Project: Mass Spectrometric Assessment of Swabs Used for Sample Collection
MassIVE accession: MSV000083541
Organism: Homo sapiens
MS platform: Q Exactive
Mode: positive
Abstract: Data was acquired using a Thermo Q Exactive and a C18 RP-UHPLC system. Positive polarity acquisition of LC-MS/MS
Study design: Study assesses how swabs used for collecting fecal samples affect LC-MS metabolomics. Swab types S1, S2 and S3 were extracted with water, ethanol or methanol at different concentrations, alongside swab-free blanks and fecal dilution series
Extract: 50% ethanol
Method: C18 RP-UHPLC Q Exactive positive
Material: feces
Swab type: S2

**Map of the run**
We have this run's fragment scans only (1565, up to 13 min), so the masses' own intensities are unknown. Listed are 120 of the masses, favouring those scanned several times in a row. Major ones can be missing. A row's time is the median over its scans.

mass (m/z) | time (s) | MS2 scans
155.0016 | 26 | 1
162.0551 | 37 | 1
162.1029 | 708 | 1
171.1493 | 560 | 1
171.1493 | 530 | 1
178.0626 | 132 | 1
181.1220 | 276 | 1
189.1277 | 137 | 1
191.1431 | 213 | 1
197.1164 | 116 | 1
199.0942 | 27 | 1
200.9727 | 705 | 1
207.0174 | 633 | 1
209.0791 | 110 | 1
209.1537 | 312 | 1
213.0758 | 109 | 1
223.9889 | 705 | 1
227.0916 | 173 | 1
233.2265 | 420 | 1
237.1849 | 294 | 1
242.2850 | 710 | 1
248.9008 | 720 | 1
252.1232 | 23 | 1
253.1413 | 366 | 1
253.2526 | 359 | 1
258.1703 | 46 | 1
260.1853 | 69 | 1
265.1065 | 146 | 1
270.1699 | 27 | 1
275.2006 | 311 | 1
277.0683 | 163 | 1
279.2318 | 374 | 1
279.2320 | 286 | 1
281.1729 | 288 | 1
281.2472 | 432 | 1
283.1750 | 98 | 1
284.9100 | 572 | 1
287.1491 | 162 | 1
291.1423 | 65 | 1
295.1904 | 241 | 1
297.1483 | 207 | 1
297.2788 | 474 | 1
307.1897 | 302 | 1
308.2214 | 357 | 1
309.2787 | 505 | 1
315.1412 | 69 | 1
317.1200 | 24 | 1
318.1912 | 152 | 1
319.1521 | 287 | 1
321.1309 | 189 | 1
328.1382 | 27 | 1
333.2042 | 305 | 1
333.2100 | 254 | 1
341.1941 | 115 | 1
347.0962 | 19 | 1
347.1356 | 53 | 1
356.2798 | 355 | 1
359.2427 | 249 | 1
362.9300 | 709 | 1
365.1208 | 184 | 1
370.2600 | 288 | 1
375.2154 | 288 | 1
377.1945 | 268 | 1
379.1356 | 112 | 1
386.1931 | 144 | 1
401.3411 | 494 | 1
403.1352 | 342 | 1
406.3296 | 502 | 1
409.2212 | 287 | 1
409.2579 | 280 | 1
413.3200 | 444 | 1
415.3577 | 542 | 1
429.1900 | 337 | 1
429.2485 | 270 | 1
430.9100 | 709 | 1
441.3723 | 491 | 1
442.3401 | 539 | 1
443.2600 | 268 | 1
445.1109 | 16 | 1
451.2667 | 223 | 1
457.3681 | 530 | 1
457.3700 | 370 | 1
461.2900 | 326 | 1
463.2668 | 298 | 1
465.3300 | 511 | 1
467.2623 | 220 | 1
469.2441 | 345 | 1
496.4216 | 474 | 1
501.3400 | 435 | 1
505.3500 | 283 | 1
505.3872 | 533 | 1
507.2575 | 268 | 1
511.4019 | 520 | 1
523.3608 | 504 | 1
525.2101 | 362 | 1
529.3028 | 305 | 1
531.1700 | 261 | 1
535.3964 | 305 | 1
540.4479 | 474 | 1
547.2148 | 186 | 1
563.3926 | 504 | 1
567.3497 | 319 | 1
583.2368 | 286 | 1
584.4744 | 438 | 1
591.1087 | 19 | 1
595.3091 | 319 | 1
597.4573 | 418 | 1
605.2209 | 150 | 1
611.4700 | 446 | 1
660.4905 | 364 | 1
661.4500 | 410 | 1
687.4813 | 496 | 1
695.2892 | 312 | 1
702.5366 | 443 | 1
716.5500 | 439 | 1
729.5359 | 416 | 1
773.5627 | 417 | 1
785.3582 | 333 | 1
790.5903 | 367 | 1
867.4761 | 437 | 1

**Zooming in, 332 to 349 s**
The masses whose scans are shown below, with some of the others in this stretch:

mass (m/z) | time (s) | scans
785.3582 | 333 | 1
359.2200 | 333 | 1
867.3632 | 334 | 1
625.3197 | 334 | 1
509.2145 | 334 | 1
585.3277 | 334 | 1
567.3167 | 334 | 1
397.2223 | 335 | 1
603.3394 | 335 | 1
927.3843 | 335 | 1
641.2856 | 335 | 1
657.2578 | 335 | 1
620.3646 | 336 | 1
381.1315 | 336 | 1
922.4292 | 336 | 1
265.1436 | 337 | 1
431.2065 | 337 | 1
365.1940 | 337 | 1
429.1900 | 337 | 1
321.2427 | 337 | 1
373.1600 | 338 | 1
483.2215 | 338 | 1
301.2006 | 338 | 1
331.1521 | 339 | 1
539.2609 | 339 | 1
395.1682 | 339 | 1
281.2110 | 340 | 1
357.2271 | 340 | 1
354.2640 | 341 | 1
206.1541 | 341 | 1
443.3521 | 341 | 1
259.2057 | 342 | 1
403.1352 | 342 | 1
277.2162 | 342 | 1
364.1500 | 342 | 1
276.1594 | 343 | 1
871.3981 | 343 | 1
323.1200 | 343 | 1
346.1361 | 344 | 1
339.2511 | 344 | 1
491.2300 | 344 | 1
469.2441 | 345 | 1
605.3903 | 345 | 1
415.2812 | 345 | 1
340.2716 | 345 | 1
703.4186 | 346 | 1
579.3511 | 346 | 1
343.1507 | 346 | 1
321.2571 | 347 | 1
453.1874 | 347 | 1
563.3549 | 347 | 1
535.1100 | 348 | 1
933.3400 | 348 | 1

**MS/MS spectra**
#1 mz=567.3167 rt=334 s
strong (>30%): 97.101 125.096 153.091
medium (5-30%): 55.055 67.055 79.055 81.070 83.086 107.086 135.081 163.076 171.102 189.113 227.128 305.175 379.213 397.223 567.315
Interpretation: Ion formula probably C30H47O10+. This ion alone may not settle the call.
Fragment ions:
  567.315 C30H47O10+ (precursor)
  397.223 C21H33O7+
  379.213 C21H31O6+
  305.175 C18H25O4+
  227.128 C12H19O4+
  189.113 C9H17O4+
  171.102 C9H15O3+
  163.076 C10H11O2+
  153.091 C9H13O2+
  135.081 C9H11O+
  125.096 C8H13O+
  107.086 C8H11+
  97.101 C7H13+
  83.086 C6H11+
  81.070 C6H9+
  79.055 C6H7+
  67.055 C5H7+
  55.055 C4H7+

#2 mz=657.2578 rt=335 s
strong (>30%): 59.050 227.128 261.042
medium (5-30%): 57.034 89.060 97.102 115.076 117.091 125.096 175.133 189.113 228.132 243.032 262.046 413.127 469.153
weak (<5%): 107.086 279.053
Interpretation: Fragments with one fitting formula: 125.096 C8H13O+, 117.091 C6H13O2+, 115.076 C6H11O2+, 97.102 C7H13+, 89.060 C4H9O2+, 59.050 C3H7O+, 57.034 C3H5O+. No confident formula. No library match.

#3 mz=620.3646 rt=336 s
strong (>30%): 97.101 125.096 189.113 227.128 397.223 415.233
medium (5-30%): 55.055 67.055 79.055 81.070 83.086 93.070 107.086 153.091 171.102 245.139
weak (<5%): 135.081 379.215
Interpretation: Ion formula probably C30H54NO12+.
Fragment ions:
  415.233 C21H35O8+
  397.223 C21H33O7+
  245.139 C12H21O5+
  227.128 C12H19O4+
  189.113 C9H17O4+
  171.102 C9H15O3+
  153.091 C9H13O2+
  135.081 C9H11O+
  125.096 C8H13O+
  107.086 C8H11+
  97.101 C7H13+
  93.070 C7H9+
  83.086 C6H11+
  81.070 C6H9+
  79.055 C6H7+
  67.055 C5H7+
  55.055 C4H7+

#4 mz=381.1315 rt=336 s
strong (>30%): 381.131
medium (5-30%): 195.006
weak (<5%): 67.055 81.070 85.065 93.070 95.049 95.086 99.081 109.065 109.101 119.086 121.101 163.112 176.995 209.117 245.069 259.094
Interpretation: Ion formula probably C20H22NaO6+.
Fragment ions:
  381.131 C20H22NaO6+ (precursor)
  259.094 C13H16NaO4+
  209.117 C12H17O3+
  163.112 C11H15O+
  121.101 C9H13+
  119.086 C9H11+
  109.101 C8H13+
  109.065 C7H9O+
  99.081 C6H11O+
  95.086 C7H11+
  95.049 C6H7O+
  93.070 C7H9+
  85.065 C5H9O+
  81.070 C6H9+
  67.055 C5H7+

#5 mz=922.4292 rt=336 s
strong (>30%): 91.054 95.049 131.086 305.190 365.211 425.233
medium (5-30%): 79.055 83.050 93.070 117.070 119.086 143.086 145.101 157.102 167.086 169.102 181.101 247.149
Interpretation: Fragments with one fitting formula: 169.102 C13H13+, 157.102 C12H13+, 145.101 C11H13+, 143.086 C11H11+, 131.086 C10H11+, 119.086 C9H11+, 117.070 C9H9+, 95.049 C6H7O+, 93.070 C7H9+, 91.054 C7H7+, 83.050 C5H7O+, 79.055 C6H7+. Possible markers: 91.054 (benzyl or tropylium). No confident formula. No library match.

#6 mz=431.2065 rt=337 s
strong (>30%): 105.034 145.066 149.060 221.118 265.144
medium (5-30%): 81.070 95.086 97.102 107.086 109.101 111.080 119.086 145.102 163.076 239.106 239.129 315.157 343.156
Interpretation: Ion formula probably C24H31O7+.
Fragment ions:
  343.156 C20H23O5+ loss of C4H8O2
  265.144 C15H21O4+
  239.129 C13H19O4+
  221.118 C13H17O3+
  163.076 C10H11O2+
  149.060 C9H9O2+
  145.102 C11H13+
  145.066 C10H9O+
  119.086 C9H11+
  111.080 C7H11O+
  109.101 C8H13+
  107.086 C8H11+
  105.034 C7H5O+
  97.102 C7H13+
  95.086 C7H11+
  81.070 C6H9+

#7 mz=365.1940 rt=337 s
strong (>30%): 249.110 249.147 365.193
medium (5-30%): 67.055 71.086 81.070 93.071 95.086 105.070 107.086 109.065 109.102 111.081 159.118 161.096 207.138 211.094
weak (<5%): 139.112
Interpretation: Likely metal adduct ion.

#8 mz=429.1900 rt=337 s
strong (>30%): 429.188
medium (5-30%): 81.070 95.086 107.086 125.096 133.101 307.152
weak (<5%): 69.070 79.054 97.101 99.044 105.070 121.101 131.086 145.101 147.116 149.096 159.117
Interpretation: Ion C22H30NaO7+, likely [M+Na]+ of C22H30O7; structure open.
Fragment ions:
  429.188 C22H30NaO7+ (precursor)
  307.152 C15H24NaO5+
  159.117 C12H15+
  149.096 C10H13O+
  147.116 C11H15+
  145.101 C11H13+
  133.101 C10H13+
  131.086 C10H11+
  125.096 C8H13O+
  121.101 C9H13+
  107.086 C8H11+
  105.070 C8H9+
  99.044 C5H7O2+
  97.101 C7H13+
  95.086 C7H11+
  81.070 C6H9+
  79.054 C6H7+
  69.070 C5H9+

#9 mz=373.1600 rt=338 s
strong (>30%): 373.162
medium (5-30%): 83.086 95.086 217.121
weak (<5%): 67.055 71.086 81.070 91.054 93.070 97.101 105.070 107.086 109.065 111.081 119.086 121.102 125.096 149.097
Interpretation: Ion C19H26NaO6+, likely [M+Na]+ of C19H26O6; structure open.
Fragment ions:
  373.162 C19H26NaO6+ (precursor)
  217.121 C12H18NaO2+
  149.097 C10H13O+
  125.096 C8H13O+
  121.102 C9H13+
  119.086 C9H11+
  111.081 C7H11O+
  109.065 C7H9O+
  107.086 C8H11+
  105.070 C8H9+
  97.101 C7H13+
  95.086 C7H11+
  93.070 C7H9+
  91.054 C7H7+
  83.086 C6H11+
  81.070 C6H9+
  71.086 C5H11+
  67.055 C5H7+

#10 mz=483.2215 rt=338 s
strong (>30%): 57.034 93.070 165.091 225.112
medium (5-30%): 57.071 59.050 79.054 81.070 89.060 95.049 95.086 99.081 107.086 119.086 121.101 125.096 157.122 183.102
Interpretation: Fragments with one fitting formula: 121.101 C9H13+, 119.086 C9H11+, 107.086 C8H11+, 99.081 C6H11O+, 95.086 C7H11+, 95.049 C6H7O+, 93.070 C7H9+, 89.060 C4H9O2+, 81.070 C6H9+, 79.054 C6H7+, 59.050 C3H7O+, 57.071 C4H9+, 57.034 C3H5O+. Formula candidates: C24H35O10+, score 0.49. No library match.

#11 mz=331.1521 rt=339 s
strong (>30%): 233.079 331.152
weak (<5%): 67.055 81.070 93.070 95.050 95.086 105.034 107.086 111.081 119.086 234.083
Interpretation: Ion C17H24NaO5+, likely [M+Na]+ of C17H24O5; structure open.
Fragment ions:
  331.152 C17H24NaO5+ (precursor)
  233.079 C11H14NaO4+ loss of C6H10O
  105.034 C7H5O+

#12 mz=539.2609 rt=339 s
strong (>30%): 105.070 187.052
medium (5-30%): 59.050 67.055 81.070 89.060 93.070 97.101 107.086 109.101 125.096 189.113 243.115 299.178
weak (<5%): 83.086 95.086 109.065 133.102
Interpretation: Fragments with one fitting formula: 125.096 C8H13O+, 109.101 C8H13+, 107.086 C8H11+, 105.070 C8H9+, 97.101 C7H13+, 93.070 C7H9+, 89.060 C4H9O2+, 81.070 C6H9+, 67.055 C5H7+, 59.050 C3H7O+. Formula candidates: C24H44O11P+, score 0.28; C29H40NaO8+, score 0.11. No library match.

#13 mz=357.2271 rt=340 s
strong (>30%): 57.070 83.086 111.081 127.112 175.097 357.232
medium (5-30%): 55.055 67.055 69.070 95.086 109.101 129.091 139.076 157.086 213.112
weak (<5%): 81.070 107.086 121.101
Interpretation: Ion formula probably C19H33O6+.
Fragment ions:
  357.232 C19H33O6+ (precursor)
  213.112 C11H17O4+
  175.097 C8H15O4+
  157.086 C8H13O3+
  139.076 C8H11O2+
  129.091 C7H13O2+
  127.112 C8H15O+
  111.081 C7H11O+
  109.101 C8H13+
  95.086 C7H11+
  83.086 C6H11+
  69.070 C5H9+
  67.055 C5H7+
  57.070 C4H9+
  55.055 C4H7+

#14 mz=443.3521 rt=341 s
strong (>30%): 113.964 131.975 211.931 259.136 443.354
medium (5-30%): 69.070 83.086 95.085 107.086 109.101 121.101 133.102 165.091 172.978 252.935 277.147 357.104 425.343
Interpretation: Ion formula probably C29H47O3+. The call may need more than this one scan. Much of the strong signal is not assigned to this ion.

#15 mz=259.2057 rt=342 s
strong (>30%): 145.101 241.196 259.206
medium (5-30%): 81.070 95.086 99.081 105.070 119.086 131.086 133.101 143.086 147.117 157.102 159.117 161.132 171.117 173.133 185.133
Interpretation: Ion formula C18H27O+; adduct and structure open. Likely class: Fatty Acyls.
Fragment ions:
  259.206 C18H27O+ (precursor)
  241.196 C18H25+ loss of H2O
  185.133 C14H17+ loss of C4H10O
  173.133 C13H17+ loss of C5H10O
  171.117 C13H15+ loss of C5H12O
  161.132 C12H17+ loss of C6H10O
  159.117 C12H15+
  157.102 C12H13+
  147.117 C11H15+
  145.101 C11H13+
  143.086 C11H11+
  133.101 C10H13+
  131.086 C10H11+
  119.086 C9H11+
  105.070 C8H9+
  99.081 C6H11O+
  95.086 C7H11+
  81.070 C6H9+

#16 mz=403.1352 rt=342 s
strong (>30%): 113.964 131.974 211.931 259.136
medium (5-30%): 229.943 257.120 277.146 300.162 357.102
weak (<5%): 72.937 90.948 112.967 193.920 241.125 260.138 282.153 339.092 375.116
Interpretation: Probably not a sample metabolite as such: iron adduct ion, FeC16H31N2O4S+.

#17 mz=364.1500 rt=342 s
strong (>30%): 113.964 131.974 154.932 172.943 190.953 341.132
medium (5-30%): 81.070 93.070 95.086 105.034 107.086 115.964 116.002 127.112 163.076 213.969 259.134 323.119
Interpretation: Fragments with one fitting formula: 127.112 C8H15O+, 107.086 C8H11+, 95.086 C7H11+, 93.070 C7H9+, 81.070 C6H9+. No confident formula. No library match.

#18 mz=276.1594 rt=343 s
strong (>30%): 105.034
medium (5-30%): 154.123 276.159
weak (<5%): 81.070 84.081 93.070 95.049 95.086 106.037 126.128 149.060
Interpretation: Ion C16H22NO3+, likely [M+H]+ of C16H21NO3; structure open.
Fragment ions:
  276.159 C16H22NO3+ (precursor)
  154.123 C9H16NO+
  105.034 C7H5O+

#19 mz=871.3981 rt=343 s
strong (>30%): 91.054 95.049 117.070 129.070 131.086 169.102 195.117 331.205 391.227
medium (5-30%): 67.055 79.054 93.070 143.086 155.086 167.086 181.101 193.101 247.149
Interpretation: Fragments with one fitting formula: 169.102 C13H13+, 155.086 C12H11+, 143.086 C11H11+, 131.086 C10H11+, 129.070 C10H9+, 117.070 C9H9+, 95.049 C6H7O+, 93.070 C7H9+, 91.054 C7H7+, 79.054 C6H7+, 67.055 C5H7+. Possible markers: 91.054 (benzyl or tropylium). No confident formula. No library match.

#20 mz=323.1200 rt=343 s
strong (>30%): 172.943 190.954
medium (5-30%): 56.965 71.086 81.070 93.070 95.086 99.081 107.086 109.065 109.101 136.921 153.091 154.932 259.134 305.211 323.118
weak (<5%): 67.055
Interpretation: Fragments with one fitting formula: 109.101 C8H13+, 109.065 C7H9O+, 107.086 C8H11+, 99.081 C6H11O+, 95.086 C7H11+, 93.070 C7H9+, 81.070 C6H9+, 71.086 C5H11+. No confident formula. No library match.

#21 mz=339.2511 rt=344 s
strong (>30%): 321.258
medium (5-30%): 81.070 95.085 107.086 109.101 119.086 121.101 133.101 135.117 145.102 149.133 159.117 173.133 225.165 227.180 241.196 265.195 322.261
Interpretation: Ion formula probably C18H36NaO4+. The call may need more than this one scan.

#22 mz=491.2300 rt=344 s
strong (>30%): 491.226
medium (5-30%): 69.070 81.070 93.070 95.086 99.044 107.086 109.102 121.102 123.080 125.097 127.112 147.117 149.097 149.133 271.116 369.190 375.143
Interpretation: Fragments with one fitting formula: 149.133 C11H17+, 149.097 C10H13O+, 147.117 C11H15+, 127.112 C8H15O+, 125.097 C8H13O+, 123.080 C8H11O+, 121.102 C9H13+, 109.102 C8H13+, 107.086 C8H11+, 99.044 C5H7O2+, 95.086 C7H11+, 93.070 C7H9+, 81.070 C6H9+, 69.070 C5H9+. No confident formula. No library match.

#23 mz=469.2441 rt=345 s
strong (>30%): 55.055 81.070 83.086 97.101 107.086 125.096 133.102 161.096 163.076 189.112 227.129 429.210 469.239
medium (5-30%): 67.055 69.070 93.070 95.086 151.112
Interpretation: Ion formula probably C24H37O9+.
Fragment ions:
  469.239 C24H37O9+ (precursor)
  227.129 C12H19O4+
  189.112 C9H17O4+
  163.076 C10H11O2+
  161.096 C11H13O+
  151.112 C10H15O+
  133.102 C10H13+
  125.096 C8H13O+
  107.086 C8H11+
  97.101 C7H13+
  95.086 C7H11+
  93.070 C7H9+
  83.086 C6H11+
  81.070 C6H9+
  69.070 C5H9+
  67.055 C5H7+
  55.055 C4H7+

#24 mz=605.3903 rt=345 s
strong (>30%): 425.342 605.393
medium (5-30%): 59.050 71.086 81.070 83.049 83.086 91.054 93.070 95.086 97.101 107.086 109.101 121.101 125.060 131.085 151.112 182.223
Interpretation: Formula candidates: C31H57O11+, score 0.78; C32H53N4O7+, score 0.22. The first would be C31H56O11 as [M+H]+. Assuming C31H57O11+: assigned ions: 425.342 C29H45O2+, 151.112 C10H15O+, 131.085 C10H11+, 125.060 C7H9O2+, 121.101 C9H13+, 109.101 C8H13+, 107.086 C8H11+, 97.101 C7H13+, 95.086 C7H11+, 93.070 C7H9+, 91.054 C7H7+, 83.086 C6H11+, 83.049 C5H7O+, 81.070 C6H9+, 71.086 C5H11+, 59.050 C3H7O+. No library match.

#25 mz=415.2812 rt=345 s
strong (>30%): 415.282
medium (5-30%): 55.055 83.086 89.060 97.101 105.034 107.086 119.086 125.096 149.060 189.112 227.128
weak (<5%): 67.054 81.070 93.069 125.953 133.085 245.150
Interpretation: Fragments with one fitting formula: 125.096 C8H13O+, 119.086 C9H11+, 107.086 C8H11+, 97.101 C7H13+, 93.069 C7H9+, 89.060 C4H9O2+, 83.086 C6H11+, 81.070 C6H9+, 67.054 C5H7+, 55.055 C4H7+. Possible markers: 89.060 (polyethylene glycol unit). Formula candidates: C21H39N2O6+, score 0.23. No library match.

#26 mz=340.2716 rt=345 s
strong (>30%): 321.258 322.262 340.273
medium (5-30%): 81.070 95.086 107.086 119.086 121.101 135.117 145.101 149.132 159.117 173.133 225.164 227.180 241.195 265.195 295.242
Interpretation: Fragments with one fitting formula: 173.133 C13H17+, 159.117 C12H15+, 149.132 C11H17+, 145.101 C11H13+, 135.117 C10H15+, 121.101 C9H13+, 119.086 C9H11+, 107.086 C8H11+, 95.086 C7H11+, 81.070 C6H9+. No confident formula. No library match.

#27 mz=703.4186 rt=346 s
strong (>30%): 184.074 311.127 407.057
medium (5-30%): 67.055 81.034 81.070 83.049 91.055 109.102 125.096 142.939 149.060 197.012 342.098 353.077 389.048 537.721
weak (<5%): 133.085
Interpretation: Fragments with one fitting formula: 125.096 C8H13O+, 109.102 C8H13+, 91.055 C7H7+, 83.049 C5H7O+, 81.070 C6H9+, 81.034 C5H5O+, 67.055 C5H7+. No confident formula. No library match.

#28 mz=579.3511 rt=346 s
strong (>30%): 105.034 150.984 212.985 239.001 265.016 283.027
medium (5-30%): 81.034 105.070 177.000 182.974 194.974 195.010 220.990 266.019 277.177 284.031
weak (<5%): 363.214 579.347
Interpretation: Fragments with one fitting formula: 105.070 C8H9+, 81.034 C5H5O+. No confident formula. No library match.

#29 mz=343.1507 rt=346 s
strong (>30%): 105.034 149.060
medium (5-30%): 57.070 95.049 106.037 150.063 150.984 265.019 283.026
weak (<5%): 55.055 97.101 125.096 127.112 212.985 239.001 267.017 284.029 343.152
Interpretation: Fragments with one fitting formula: 95.049 C6H7O+, 57.070 C4H9+. Formula candidates: C15H23N2O7+, score 0.08. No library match.

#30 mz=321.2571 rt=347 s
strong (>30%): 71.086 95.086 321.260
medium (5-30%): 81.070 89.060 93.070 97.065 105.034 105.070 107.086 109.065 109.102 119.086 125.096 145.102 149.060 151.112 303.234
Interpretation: Fragments with one fitting formula: 145.102 C11H13+, 119.086 C9H11+, 109.102 C8H13+, 109.065 C7H9O+, 107.086 C8H11+, 105.070 C8H9+, 97.065 C6H9O+, 95.086 C7H11+, 93.070 C7H9+, 89.060 C4H9O2+, 81.070 C6H9+, 71.086 C5H11+. Possible markers: 89.060 (polyethylene glycol unit). No confident formula. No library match.

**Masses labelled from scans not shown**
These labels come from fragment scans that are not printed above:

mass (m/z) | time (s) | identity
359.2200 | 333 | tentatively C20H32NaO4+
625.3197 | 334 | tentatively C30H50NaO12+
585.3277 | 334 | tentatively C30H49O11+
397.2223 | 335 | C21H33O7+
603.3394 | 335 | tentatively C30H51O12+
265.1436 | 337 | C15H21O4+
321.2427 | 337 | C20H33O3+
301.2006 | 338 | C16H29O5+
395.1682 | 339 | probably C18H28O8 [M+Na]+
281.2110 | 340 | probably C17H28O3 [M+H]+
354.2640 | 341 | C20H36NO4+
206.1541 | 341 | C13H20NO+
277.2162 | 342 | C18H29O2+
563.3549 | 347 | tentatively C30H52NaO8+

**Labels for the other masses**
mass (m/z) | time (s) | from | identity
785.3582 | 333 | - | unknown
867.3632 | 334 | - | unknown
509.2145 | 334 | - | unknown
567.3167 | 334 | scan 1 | tentatively C30H47O10+
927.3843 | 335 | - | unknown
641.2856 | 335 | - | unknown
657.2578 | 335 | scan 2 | unknown
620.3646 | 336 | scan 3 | tentatively C30H54NO12+
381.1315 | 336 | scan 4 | tentatively C20H22NaO6+
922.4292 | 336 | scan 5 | unknown
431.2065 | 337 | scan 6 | tentatively C24H31O7+
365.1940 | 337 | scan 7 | probably a metal adduct ion
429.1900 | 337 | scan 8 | probably C22H30O7 [M+Na]+
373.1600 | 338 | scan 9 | probably C19H26O6 [M+Na]+
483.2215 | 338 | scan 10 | unknown
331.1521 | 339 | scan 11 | probably C17H24O5 [M+Na]+
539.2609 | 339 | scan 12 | unknown
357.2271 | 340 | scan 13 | tentatively C19H33O6+
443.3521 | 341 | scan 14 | tentatively C29H47O3+ (the spectrum may be mixed)
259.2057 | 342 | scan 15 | C18H27O+
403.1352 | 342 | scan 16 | probably an iron adduct ion
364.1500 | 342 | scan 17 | unknown
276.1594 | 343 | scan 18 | probably C16H21NO3 [M+H]+
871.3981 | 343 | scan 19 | unknown
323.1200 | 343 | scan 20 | unknown
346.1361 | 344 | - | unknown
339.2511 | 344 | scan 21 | tentatively C18H36NaO4+
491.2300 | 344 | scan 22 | unknown
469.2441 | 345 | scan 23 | tentatively C24H37O9+
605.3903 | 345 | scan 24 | unknown
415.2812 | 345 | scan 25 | unknown
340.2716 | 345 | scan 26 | unknown
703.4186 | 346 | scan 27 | unknown
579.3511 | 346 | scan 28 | unknown
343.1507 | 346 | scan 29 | unknown
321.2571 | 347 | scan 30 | unknown
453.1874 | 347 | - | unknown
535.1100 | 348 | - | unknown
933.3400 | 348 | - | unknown